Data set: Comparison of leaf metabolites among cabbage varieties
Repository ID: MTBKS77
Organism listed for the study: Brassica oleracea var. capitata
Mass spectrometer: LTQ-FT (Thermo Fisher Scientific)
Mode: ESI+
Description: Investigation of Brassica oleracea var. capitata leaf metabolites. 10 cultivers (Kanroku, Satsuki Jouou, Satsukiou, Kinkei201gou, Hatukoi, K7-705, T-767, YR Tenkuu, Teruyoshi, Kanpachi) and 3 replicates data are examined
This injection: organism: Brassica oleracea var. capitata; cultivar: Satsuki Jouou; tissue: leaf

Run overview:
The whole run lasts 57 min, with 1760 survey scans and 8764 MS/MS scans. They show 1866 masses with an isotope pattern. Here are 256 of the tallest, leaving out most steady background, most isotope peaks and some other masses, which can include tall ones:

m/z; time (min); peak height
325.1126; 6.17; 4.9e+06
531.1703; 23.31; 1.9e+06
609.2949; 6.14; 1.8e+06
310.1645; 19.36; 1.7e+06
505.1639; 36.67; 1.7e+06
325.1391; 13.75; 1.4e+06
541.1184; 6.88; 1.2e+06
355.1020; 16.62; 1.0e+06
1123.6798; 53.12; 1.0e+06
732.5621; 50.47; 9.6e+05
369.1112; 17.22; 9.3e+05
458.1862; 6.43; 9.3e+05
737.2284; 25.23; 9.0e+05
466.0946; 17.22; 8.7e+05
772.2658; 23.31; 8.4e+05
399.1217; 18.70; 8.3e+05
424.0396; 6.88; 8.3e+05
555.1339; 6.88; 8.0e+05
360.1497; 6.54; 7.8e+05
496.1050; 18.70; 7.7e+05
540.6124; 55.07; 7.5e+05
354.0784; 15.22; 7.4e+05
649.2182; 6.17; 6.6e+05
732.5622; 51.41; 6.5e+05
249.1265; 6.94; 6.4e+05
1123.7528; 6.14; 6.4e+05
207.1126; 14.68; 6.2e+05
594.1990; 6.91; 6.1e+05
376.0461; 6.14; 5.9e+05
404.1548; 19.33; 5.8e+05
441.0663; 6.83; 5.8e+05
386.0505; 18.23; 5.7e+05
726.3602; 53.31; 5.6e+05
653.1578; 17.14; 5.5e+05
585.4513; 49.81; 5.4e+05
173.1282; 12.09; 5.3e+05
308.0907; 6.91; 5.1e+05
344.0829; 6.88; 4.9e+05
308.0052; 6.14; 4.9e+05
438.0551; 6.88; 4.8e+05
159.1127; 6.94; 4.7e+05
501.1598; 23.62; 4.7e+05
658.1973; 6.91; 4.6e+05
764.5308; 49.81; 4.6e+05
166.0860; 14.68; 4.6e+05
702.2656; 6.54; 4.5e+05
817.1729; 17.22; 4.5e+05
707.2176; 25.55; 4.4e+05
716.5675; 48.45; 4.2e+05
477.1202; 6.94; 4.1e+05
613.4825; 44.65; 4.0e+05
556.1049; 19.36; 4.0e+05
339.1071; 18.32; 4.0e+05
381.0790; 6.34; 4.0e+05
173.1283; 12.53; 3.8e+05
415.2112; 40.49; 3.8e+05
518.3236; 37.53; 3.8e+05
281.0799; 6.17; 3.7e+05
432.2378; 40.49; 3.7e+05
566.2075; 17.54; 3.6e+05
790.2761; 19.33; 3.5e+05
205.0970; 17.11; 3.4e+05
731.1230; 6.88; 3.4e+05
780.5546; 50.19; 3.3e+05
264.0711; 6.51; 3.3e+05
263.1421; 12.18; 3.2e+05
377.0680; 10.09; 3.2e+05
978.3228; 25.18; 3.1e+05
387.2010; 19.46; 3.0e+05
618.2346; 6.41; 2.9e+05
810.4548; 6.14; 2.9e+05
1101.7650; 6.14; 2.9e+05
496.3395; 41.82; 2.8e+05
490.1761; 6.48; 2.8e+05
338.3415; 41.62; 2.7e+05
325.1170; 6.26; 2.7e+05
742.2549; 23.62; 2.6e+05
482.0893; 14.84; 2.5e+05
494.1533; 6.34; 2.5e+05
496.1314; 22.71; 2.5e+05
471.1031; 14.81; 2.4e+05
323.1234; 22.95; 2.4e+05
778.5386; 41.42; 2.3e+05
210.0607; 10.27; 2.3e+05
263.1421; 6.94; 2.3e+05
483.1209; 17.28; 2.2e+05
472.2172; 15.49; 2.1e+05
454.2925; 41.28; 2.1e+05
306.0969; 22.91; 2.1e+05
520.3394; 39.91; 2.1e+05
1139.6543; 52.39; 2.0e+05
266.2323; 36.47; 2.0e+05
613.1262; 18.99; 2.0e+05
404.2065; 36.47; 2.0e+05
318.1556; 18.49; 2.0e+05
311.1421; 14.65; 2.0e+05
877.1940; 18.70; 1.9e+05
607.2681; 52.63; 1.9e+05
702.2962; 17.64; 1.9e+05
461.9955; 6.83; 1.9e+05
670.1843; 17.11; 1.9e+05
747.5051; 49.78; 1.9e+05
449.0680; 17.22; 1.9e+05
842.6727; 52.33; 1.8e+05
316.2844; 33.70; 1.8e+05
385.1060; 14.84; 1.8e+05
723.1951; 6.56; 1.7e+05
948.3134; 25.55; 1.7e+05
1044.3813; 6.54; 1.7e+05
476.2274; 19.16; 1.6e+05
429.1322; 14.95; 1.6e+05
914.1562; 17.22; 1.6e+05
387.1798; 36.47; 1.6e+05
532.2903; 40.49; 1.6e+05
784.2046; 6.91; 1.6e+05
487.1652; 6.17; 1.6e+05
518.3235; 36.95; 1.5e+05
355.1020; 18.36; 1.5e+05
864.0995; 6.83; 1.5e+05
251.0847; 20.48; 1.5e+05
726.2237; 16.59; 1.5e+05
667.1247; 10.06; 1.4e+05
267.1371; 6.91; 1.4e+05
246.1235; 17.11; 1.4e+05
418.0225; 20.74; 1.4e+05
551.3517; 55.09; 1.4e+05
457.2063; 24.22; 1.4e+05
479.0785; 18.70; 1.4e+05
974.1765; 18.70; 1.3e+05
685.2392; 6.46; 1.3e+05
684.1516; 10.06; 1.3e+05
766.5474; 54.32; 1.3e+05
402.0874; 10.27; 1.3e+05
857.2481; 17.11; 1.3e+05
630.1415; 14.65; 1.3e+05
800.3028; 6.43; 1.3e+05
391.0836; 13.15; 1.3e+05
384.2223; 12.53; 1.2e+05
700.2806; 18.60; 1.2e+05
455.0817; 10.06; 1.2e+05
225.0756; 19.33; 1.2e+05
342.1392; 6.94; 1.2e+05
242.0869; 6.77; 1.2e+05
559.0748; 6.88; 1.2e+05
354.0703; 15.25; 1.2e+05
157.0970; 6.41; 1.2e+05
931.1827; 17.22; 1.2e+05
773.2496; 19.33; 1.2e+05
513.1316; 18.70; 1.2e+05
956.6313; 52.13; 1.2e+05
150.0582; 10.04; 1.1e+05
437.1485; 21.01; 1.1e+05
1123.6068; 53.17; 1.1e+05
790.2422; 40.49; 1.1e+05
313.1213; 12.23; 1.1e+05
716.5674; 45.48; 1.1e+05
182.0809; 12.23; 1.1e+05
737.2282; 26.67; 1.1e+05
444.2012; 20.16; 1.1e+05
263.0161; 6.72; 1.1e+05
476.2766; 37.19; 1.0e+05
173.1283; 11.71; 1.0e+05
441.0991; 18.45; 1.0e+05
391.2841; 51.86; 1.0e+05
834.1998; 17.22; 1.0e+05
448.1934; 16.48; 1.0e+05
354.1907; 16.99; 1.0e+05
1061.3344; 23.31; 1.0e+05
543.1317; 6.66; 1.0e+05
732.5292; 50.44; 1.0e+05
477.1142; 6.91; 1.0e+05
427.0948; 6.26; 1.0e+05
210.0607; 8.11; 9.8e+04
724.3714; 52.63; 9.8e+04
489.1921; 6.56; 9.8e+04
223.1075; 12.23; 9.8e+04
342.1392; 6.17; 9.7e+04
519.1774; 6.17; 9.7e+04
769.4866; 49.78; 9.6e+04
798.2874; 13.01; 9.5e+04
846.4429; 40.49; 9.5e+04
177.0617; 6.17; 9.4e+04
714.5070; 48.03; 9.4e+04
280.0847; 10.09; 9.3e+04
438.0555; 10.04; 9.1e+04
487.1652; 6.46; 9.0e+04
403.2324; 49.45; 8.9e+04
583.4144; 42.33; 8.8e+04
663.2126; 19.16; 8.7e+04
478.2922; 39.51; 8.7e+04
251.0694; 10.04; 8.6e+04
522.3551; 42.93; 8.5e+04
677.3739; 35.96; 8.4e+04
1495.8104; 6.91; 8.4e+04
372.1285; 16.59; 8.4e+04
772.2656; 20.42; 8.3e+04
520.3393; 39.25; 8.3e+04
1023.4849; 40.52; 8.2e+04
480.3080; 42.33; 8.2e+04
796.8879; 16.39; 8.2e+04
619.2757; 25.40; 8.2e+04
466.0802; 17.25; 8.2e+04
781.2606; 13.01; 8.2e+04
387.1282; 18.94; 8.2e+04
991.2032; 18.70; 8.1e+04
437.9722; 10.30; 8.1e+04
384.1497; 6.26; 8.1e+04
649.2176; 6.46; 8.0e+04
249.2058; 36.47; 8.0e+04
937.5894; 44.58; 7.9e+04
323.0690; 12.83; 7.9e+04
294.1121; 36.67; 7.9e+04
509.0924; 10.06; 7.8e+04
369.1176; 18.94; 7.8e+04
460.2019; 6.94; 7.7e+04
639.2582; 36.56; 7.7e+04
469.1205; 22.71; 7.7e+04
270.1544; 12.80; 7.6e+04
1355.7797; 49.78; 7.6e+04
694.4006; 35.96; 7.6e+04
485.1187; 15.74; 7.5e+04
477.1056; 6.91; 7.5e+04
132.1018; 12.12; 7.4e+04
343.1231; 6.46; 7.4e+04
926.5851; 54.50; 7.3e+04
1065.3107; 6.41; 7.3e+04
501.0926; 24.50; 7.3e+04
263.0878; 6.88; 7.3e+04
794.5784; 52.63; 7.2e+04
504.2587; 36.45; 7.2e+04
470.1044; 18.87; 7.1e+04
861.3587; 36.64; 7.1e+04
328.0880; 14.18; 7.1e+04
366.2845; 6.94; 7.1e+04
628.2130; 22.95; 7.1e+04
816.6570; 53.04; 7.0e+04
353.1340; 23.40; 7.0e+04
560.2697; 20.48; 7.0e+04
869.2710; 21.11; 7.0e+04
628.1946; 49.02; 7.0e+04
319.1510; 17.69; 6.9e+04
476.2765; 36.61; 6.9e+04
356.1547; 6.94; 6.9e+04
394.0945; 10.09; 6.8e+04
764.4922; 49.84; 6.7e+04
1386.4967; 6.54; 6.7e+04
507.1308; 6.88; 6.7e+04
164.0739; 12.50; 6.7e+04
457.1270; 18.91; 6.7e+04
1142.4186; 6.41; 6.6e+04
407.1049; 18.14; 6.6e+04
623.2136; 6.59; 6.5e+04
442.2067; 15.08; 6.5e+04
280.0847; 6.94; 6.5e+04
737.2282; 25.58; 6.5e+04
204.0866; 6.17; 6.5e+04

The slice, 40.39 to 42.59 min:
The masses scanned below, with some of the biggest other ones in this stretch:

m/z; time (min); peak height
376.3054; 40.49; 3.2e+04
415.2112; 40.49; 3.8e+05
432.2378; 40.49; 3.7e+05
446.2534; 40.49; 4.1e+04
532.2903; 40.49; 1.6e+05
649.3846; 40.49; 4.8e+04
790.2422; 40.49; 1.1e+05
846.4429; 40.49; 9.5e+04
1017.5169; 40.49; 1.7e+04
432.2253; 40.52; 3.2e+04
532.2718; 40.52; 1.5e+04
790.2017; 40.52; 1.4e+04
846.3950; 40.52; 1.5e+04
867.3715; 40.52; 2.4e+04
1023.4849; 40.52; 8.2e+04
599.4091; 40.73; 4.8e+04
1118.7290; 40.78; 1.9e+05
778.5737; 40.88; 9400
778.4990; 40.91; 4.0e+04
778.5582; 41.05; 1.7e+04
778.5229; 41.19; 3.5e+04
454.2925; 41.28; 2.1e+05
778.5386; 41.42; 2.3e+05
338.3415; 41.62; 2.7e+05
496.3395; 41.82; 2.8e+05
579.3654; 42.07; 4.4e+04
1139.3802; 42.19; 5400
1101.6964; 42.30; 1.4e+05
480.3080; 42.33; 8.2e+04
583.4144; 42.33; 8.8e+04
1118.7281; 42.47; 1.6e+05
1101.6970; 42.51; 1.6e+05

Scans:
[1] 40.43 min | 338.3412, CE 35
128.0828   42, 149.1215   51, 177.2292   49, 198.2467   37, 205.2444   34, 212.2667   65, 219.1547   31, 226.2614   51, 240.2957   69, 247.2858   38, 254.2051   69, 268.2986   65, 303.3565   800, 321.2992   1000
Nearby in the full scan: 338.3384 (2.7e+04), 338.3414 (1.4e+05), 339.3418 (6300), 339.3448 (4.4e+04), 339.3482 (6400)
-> Ion formula C22H44NO+; adduct and structure open. This scan alone may not settle the call. Much of the strong signal is not assigned to this ion.

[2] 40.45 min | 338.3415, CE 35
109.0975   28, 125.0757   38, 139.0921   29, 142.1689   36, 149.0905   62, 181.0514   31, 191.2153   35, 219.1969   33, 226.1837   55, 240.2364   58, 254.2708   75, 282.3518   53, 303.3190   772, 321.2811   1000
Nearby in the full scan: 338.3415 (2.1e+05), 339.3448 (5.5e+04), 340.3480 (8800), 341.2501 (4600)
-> Ion formula C22H44NO+; adduct and structure open. This scan alone may not settle the call. Much of the strong signal is not assigned to this ion.

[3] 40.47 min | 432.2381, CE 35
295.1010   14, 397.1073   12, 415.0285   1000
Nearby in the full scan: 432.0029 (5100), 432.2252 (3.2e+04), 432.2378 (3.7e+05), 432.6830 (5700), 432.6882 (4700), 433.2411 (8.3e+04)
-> Best ion formula, uncertain: C24H34NO6+. This scan alone may not settle the call. Much of the strong signal is not assigned to this ion.

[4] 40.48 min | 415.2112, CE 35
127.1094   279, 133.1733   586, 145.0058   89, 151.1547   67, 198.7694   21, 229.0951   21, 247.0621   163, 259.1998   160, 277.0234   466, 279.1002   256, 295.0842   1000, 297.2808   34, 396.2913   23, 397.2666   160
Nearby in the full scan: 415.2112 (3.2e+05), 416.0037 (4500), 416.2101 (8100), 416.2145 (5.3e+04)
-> Best ion formula, uncertain: C24H31O6+. This ion alone may not settle the call. Much of the strong signal is not assigned to this ion.

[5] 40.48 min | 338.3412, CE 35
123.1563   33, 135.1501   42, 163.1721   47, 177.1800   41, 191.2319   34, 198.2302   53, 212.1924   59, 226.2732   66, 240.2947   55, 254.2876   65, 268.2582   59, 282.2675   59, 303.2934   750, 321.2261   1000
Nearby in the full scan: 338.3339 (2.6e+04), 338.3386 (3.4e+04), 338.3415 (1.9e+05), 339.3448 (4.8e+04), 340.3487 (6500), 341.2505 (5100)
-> Ion formula C22H44NO+; adduct and structure open. This scan alone may not settle the call. Much of the strong signal is not assigned to this ion.

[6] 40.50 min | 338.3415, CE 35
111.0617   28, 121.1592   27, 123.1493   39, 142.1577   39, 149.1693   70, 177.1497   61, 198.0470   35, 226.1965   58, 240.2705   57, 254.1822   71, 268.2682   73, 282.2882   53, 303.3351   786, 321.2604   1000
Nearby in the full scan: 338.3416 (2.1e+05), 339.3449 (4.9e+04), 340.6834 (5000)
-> Ion formula C22H44NO+; adduct and structure open. This scan alone may not settle the call. Much of the strong signal is not assigned to this ion.

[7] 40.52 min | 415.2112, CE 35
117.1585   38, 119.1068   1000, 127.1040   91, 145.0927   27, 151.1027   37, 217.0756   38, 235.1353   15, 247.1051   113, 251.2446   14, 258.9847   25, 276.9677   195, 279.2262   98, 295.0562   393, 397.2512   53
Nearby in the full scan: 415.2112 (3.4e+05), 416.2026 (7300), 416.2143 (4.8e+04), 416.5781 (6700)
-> Best ion formula, uncertain: C24H31O6+. This ion alone may not settle the call.
Fragment ions: 119.1068 C6H15O2+

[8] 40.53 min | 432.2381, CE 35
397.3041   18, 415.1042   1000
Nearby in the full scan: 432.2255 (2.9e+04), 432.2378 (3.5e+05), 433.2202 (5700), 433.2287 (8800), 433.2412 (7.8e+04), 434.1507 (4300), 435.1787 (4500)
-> Best ion formula, uncertain: C24H34NO6+. This scan alone may not settle the call. Much of the strong signal is not assigned to this ion.

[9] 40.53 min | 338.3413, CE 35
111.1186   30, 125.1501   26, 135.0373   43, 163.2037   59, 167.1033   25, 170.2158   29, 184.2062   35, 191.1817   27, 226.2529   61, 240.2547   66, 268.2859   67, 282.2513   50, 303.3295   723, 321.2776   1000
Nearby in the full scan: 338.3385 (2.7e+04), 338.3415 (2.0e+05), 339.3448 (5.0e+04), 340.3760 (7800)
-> Ion formula C22H44NO+; adduct and structure open. This scan alone may not settle the call. Much of the strong signal is not assigned to this ion.

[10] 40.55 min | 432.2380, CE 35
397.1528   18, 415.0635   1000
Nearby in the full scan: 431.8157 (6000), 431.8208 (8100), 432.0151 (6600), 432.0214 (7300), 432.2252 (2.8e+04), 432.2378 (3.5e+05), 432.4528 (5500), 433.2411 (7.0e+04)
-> Best ion formula, uncertain: C24H34NO6+. This scan alone may not settle the call. Much of the strong signal is not assigned to this ion.

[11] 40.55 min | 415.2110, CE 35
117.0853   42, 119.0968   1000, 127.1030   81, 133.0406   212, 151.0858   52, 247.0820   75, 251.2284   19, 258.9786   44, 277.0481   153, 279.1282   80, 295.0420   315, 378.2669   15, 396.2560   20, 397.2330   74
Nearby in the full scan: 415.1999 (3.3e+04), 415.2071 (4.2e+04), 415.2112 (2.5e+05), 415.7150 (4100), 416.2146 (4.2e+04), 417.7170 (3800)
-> Best ion formula, uncertain: C24H31O6+. This ion alone may not settle the call. Much of the strong signal is not assigned to this ion.

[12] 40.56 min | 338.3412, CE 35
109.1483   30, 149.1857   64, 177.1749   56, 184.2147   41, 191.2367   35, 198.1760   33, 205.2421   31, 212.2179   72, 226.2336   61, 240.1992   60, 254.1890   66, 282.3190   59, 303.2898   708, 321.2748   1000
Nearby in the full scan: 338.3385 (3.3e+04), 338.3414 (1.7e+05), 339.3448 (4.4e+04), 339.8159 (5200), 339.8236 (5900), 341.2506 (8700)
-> Ion formula C22H44NO+; adduct and structure open. This scan alone may not settle the call. Much of the strong signal is not assigned to this ion.

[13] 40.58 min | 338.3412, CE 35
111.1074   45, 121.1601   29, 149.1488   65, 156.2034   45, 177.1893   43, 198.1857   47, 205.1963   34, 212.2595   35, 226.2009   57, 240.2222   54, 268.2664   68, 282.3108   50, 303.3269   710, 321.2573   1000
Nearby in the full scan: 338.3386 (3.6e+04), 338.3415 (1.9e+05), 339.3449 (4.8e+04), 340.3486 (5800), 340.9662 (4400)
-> Ion formula C22H44NO+; adduct and structure open. This scan alone may not settle the call. Much of the strong signal is not assigned to this ion.

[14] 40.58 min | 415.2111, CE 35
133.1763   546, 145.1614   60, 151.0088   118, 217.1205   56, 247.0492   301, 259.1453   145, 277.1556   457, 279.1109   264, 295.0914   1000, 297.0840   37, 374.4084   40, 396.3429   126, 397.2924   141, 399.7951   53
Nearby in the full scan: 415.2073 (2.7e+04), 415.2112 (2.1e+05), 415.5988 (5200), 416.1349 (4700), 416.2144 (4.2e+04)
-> Best ion formula, uncertain: C24H31O6+. This ion alone may not settle the call. Much of the strong signal is not assigned to this ion.

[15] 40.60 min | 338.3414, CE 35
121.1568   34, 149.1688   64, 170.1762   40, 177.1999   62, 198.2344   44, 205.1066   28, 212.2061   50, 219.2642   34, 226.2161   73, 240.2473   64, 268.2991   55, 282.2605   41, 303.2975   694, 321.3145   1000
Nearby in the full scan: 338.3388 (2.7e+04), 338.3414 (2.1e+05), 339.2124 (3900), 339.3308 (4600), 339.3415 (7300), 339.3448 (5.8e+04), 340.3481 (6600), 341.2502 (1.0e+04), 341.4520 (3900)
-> Best ion formula, uncertain: C22H44NO+.
Fragment ions: 321.3145 C22H41O+ (loss of NH3); 268.2991 C18H38N+ (loss of C4H6O); 226.2161 C14H28NO+ (loss of C8H16)

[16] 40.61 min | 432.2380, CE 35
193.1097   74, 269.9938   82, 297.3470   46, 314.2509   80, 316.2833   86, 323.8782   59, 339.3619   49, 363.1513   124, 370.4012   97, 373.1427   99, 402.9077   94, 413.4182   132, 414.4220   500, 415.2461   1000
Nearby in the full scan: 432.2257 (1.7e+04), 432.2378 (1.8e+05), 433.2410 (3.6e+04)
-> Best ion formula, uncertain: C24H34NO6+. This scan alone may not settle the call. Much of the strong signal is not assigned to this ion.

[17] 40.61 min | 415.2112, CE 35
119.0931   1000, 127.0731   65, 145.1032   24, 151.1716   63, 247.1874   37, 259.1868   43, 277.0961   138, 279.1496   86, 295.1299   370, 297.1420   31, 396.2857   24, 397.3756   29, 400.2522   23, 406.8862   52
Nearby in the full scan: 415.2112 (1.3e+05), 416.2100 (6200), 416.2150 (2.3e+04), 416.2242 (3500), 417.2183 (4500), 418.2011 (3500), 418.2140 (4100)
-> Best ion formula, uncertain: C24H31O6+. This ion alone may not settle the call. Much of the strong signal is not assigned to this ion.

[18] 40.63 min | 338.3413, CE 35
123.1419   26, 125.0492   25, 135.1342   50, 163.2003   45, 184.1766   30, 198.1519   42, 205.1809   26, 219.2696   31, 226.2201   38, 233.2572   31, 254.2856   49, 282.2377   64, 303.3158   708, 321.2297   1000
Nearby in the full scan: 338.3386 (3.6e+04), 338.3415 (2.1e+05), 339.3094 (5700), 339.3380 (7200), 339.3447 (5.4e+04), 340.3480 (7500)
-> Ion formula C22H44NO+; adduct and structure open. This scan alone may not settle the call. Much of the strong signal is not assigned to this ion.

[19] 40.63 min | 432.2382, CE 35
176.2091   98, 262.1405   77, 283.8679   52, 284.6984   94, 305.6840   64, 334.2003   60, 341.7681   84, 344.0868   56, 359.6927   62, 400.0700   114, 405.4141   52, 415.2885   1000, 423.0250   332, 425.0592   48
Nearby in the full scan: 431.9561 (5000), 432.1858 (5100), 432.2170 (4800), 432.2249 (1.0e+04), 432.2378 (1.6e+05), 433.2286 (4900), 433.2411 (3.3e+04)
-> Best ion formula, uncertain: C24H34NO6+. This scan alone may not settle the call. Much of the strong signal is not assigned to this ion.

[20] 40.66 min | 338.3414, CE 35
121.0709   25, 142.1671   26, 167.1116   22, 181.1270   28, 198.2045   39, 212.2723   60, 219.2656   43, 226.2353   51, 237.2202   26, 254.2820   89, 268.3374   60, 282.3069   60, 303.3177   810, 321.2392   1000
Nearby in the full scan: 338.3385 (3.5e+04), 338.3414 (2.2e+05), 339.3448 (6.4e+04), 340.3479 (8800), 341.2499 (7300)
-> Ion formula C22H44NO+; adduct and structure open. This scan alone may not settle the call. Much of the strong signal is not assigned to this ion.

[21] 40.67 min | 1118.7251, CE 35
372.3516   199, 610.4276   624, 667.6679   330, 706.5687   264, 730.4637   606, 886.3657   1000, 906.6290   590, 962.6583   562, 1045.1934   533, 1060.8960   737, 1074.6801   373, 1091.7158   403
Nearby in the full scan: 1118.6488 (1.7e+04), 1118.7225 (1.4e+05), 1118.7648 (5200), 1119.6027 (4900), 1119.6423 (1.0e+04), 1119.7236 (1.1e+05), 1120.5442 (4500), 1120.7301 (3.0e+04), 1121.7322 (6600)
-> Best ion formula, uncertain: C60H96N9O11+. This ion alone may not settle the call.
Fragment ions: 1091.7158 C59H95N8O11+ (loss of HCN); 1074.6801 C59H92N7O11+ (loss of CH4N2)

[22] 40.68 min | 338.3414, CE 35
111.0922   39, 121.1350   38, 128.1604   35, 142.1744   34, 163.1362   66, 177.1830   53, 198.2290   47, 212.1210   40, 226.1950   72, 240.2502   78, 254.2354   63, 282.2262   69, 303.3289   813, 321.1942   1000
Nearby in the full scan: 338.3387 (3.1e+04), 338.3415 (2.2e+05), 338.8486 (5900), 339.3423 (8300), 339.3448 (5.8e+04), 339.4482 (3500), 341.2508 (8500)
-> Ion formula C22H44NO+; adduct and structure open. This scan alone may not settle the call. Much of the strong signal is not assigned to this ion.

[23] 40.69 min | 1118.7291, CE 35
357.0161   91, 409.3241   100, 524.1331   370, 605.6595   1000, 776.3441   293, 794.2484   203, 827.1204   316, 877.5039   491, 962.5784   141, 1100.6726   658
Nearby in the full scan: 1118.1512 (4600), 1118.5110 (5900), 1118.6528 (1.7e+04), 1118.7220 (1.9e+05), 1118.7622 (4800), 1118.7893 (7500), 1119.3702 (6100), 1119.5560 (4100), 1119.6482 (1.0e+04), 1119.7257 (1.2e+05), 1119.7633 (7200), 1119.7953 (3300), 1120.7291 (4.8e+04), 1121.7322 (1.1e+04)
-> Best ion formula, uncertain: C60H96N9O11+. This ion alone may not settle the call. Much of the strong signal is not assigned to this ion.

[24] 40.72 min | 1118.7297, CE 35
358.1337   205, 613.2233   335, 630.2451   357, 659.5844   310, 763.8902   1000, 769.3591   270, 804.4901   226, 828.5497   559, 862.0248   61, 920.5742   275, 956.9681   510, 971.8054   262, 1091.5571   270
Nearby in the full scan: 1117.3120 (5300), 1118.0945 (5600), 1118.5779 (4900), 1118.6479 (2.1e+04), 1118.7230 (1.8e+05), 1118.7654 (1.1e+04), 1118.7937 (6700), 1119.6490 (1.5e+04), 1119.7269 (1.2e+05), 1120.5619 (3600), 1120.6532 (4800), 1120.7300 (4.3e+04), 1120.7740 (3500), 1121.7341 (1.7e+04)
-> Best ion formula, uncertain: C60H96N9O11+. This ion alone may not settle the call. Much of the strong signal is not assigned to this ion.

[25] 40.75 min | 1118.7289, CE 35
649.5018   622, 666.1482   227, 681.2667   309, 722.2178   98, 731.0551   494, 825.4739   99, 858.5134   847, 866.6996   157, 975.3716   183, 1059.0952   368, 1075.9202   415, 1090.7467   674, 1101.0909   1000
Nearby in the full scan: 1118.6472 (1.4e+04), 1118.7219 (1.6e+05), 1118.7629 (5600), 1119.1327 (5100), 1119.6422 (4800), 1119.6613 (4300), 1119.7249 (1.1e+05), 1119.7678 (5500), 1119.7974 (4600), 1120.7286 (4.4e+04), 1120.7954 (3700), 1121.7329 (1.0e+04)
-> Best ion formula, uncertain: C60H96N9O11+. This ion alone may not settle the call. Much of the strong signal is not assigned to this ion.

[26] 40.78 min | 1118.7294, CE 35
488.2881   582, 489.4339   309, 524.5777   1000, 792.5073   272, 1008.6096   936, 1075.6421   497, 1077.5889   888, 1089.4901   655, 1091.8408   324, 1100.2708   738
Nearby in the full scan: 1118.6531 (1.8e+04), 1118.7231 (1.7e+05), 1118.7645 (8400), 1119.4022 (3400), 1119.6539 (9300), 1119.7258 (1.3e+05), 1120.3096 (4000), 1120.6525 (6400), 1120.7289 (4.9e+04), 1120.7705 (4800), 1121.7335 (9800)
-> Best ion formula, uncertain: C60H96N9O11+. This ion alone may not settle the call. Much of the strong signal is not assigned to this ion.

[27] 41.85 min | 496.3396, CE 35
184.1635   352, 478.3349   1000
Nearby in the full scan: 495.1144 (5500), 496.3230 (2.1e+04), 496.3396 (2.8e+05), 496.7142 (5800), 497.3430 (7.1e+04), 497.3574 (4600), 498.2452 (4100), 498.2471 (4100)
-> Best ion formula, uncertain: C24H51NO7P+. This scan alone may not settle the call.

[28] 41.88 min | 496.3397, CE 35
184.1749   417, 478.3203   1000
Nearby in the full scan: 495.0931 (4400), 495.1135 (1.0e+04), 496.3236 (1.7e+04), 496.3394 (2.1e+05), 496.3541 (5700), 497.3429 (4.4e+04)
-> Best ion formula, uncertain: C24H51NO7P+. This scan alone may not settle the call. Much of the strong signal is not assigned to this ion.

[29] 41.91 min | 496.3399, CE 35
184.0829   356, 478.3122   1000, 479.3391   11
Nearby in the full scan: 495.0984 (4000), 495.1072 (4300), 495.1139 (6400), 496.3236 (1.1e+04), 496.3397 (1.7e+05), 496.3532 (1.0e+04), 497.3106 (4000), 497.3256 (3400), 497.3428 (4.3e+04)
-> Best ion formula, uncertain: C24H51NO7P+. This scan alone may not settle the call. Much of the strong signal is not assigned to this ion.

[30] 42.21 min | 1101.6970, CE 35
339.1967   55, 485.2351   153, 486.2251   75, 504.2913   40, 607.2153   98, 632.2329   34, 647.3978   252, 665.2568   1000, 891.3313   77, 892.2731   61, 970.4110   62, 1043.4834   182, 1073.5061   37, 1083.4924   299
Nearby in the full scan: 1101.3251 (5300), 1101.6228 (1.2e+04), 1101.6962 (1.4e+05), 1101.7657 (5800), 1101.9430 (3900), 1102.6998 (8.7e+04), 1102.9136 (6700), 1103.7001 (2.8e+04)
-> Tentatively Aureobasidin A, CCC(C)C1NC(=O)C2CCCN2C(=O)C(Cc2ccccc2)N(C)C(=O)C(Cc2ccccc2)NC(=O)C(C(C)C)N(C)C(=O)C(C(C)CC)OC(=O)C(C(C)(C)O)N(C)C(=O)C(CC(C)C)NC(=O)C(C(C)C)N(C)C1=O or a related isomer (C60H92N8O11, [M+H]+). This scan alone may not settle the call.
Fragment ions: 665.2568 C32H37N6O10+

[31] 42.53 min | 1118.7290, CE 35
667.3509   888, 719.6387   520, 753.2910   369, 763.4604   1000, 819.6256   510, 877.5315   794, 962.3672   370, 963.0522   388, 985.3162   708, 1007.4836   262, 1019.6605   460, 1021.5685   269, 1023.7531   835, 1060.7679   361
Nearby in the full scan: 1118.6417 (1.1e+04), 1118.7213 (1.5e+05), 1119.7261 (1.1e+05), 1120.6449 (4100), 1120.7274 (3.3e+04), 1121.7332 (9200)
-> Best ion formula, uncertain: C60H96N9O11+. This ion alone may not settle the call.

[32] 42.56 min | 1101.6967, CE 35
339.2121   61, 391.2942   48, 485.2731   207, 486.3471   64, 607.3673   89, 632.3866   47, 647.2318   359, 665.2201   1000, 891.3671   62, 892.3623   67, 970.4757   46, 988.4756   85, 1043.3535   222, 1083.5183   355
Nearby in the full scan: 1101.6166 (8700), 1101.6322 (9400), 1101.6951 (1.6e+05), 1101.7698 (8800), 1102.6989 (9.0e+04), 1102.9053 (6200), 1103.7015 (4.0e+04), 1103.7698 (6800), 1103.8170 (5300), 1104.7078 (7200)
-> Tentatively Aureobasidin A, CCC(C)C1NC(=O)C2CCCN2C(=O)C(Cc2ccccc2)N(C)C(=O)C(Cc2ccccc2)NC(=O)C(C(C)C)N(C)C(=O)C(C(C)CC)OC(=O)C(C(C)(C)O)N(C)C(=O)C(CC(C)C)NC(=O)C(C(C)C)N(C)C1=O or a related isomer (C60H92N8O11, [M+H]+).
Fragment ions: 665.2201 C31H33N6O11+; 647.2318 C33H35N4O10+

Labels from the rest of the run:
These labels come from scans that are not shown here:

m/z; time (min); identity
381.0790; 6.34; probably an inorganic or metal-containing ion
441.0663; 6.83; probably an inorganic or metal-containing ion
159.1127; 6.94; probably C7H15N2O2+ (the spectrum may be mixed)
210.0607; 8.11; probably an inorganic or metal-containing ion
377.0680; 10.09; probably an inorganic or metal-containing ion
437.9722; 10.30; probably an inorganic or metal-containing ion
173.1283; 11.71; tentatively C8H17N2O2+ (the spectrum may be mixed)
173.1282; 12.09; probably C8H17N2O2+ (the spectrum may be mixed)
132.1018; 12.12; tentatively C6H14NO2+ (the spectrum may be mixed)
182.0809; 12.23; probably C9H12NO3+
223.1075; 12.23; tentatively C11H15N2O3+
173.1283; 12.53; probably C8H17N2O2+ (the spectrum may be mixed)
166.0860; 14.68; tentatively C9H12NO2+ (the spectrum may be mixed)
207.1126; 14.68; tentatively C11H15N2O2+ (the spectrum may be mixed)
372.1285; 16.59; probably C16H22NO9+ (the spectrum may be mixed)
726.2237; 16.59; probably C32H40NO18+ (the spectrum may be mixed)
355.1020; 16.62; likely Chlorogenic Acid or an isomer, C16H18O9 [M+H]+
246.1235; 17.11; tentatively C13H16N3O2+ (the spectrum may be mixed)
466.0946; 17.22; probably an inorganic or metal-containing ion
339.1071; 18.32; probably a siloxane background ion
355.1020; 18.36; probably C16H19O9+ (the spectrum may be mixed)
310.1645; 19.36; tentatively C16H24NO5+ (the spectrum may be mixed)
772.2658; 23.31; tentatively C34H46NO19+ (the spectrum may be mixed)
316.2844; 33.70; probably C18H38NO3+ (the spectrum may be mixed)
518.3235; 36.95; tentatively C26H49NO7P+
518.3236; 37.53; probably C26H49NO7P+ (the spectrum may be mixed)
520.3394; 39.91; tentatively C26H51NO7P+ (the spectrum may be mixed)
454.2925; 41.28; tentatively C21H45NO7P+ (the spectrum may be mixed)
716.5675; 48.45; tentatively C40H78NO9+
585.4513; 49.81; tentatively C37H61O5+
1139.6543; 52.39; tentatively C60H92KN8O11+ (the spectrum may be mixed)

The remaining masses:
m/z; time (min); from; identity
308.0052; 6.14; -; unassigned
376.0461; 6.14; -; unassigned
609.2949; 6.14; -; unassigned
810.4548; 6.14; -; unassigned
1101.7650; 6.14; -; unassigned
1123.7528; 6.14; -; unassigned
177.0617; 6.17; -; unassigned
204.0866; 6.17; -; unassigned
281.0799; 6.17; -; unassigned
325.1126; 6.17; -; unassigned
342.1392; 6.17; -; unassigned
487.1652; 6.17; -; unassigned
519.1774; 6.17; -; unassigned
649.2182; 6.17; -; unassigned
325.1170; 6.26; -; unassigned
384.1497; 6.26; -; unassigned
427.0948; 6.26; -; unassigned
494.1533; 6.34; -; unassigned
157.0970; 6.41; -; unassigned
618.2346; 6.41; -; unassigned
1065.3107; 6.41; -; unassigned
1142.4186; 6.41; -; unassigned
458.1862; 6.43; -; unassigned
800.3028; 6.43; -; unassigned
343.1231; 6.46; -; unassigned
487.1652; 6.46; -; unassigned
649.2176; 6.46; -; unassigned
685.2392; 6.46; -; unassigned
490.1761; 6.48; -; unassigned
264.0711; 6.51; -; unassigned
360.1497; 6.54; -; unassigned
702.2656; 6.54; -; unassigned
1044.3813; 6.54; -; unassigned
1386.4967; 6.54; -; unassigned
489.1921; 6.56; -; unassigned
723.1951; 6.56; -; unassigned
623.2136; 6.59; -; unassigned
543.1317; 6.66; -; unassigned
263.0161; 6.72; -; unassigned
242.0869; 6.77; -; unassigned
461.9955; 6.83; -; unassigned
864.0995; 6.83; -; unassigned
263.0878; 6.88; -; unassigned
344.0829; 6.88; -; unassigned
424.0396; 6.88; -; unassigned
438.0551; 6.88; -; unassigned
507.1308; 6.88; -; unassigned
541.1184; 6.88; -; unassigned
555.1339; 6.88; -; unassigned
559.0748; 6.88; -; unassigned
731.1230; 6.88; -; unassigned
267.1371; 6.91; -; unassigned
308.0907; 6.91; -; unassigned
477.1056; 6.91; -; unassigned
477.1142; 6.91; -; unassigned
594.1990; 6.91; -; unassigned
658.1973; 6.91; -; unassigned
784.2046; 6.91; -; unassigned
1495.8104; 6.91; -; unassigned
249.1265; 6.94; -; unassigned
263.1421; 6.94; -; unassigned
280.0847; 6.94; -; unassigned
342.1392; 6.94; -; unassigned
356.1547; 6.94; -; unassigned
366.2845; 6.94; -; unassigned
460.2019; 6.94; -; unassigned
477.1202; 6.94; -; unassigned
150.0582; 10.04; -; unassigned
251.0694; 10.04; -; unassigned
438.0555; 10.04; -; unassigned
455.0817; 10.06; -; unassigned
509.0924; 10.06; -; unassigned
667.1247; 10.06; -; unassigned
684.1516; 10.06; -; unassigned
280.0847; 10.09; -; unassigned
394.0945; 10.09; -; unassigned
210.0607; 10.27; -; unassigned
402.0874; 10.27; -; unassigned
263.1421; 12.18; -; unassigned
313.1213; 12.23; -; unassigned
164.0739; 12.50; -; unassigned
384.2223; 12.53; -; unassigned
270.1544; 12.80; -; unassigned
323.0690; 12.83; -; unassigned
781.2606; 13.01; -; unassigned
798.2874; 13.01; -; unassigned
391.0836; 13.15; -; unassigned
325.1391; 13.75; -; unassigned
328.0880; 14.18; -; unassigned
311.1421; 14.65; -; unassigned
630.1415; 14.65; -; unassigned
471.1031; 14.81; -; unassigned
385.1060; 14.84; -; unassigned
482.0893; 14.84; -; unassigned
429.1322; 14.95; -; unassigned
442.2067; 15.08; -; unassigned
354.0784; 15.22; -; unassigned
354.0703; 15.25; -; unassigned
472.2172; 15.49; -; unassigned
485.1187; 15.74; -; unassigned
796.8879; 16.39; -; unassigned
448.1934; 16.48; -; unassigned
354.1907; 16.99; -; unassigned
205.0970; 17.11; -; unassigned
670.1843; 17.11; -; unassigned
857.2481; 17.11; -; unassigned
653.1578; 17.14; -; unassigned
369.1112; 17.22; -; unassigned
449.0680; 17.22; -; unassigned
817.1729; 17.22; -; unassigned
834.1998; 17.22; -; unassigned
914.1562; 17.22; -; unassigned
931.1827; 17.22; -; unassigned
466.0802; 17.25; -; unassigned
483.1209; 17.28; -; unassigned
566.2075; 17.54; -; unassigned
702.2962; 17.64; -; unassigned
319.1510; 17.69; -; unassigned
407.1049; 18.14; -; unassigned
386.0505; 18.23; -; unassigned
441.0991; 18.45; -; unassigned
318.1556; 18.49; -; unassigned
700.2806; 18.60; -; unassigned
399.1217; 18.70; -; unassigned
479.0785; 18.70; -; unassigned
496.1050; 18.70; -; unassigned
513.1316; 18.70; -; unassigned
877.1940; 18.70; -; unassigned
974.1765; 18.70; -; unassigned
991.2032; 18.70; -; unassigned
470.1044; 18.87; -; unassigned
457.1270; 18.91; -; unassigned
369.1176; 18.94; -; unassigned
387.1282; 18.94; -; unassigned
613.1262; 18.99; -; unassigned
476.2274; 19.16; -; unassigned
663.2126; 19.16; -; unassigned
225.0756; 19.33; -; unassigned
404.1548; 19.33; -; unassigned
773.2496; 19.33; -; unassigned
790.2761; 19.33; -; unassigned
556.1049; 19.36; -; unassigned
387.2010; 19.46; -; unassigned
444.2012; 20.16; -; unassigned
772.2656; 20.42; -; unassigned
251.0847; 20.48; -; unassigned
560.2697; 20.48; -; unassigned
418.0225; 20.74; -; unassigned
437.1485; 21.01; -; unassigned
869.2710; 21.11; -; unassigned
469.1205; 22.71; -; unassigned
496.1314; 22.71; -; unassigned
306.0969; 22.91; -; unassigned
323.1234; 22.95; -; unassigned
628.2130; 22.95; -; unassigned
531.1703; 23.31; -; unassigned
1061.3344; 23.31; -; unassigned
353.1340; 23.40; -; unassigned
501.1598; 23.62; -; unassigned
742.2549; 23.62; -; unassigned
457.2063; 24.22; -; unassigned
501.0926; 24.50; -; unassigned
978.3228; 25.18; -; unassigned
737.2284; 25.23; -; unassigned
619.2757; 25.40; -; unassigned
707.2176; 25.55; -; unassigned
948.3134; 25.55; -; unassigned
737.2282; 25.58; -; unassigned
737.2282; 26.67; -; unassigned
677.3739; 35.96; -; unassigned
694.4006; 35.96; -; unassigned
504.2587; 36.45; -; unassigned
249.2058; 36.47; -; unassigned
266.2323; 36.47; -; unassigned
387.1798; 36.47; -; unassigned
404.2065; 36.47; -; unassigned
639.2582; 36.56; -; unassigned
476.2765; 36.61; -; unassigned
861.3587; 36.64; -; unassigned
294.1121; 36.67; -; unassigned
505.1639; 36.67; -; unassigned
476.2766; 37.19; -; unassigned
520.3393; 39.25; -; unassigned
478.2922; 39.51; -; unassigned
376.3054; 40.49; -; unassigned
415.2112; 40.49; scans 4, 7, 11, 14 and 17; tentatively C24H31O6+ (the spectrum may be mixed), which with 846.4429 and 867.3715 fits [M+H]+ of C24H30O6
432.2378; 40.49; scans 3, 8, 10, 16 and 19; tentatively C24H34NO6+ (the spectrum may be mixed)
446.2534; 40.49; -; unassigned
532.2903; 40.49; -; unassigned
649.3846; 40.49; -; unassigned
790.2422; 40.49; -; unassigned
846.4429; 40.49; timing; probably [2M+NH4]+ of the molecule that gives 415.2112 (tentatively C24H30O6)
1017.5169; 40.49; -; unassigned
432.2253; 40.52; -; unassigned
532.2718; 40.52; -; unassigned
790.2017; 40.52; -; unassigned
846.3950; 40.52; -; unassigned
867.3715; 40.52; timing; probably [2M+K]+ of the molecule that gives 415.2112 (tentatively C24H30O6)
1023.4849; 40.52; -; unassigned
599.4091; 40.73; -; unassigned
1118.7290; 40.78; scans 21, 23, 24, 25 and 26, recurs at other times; tentatively C60H96N9O11+ (perhaps background, or a peak's tail)
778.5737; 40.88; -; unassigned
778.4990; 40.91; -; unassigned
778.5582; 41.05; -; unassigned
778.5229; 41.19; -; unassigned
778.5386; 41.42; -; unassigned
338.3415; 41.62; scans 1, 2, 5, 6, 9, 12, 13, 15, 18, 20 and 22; probably C22H44NO+ (the spectrum may be mixed)
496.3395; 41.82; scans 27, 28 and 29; tentatively C24H51NO7P+
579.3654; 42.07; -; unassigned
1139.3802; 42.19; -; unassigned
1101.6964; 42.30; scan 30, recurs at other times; tentatively Aureobasidin A or an isomer, C60H92N8O11 [M+H]+ (perhaps background, or a peak's tail)
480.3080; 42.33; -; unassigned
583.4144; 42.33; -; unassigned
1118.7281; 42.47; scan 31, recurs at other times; tentatively C60H96N9O11+ (perhaps background, or a peak's tail)
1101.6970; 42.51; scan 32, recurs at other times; tentatively Aureobasidin A or an isomer, C60H92N8O11 [M+H]+ (perhaps background, or a peak's tail)
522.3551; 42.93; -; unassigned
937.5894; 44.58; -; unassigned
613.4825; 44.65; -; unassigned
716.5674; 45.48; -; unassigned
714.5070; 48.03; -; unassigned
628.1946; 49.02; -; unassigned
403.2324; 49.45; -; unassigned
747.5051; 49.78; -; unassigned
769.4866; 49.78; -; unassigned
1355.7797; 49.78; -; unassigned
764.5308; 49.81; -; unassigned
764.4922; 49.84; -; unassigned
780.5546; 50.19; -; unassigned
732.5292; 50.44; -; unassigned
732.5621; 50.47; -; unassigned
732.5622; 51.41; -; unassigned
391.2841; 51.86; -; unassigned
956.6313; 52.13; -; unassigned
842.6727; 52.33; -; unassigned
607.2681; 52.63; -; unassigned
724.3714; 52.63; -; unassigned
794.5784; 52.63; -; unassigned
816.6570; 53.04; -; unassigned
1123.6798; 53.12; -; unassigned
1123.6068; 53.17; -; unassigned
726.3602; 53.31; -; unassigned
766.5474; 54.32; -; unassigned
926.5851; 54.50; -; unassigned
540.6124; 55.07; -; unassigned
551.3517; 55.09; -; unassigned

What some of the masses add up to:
- At 40.49 min, 3 masses probably come from one molecule, C24H30O6: 415.2112 [M+H]+, 846.4429 [2M+NH4]+ and 867.3715 [2M+K]+.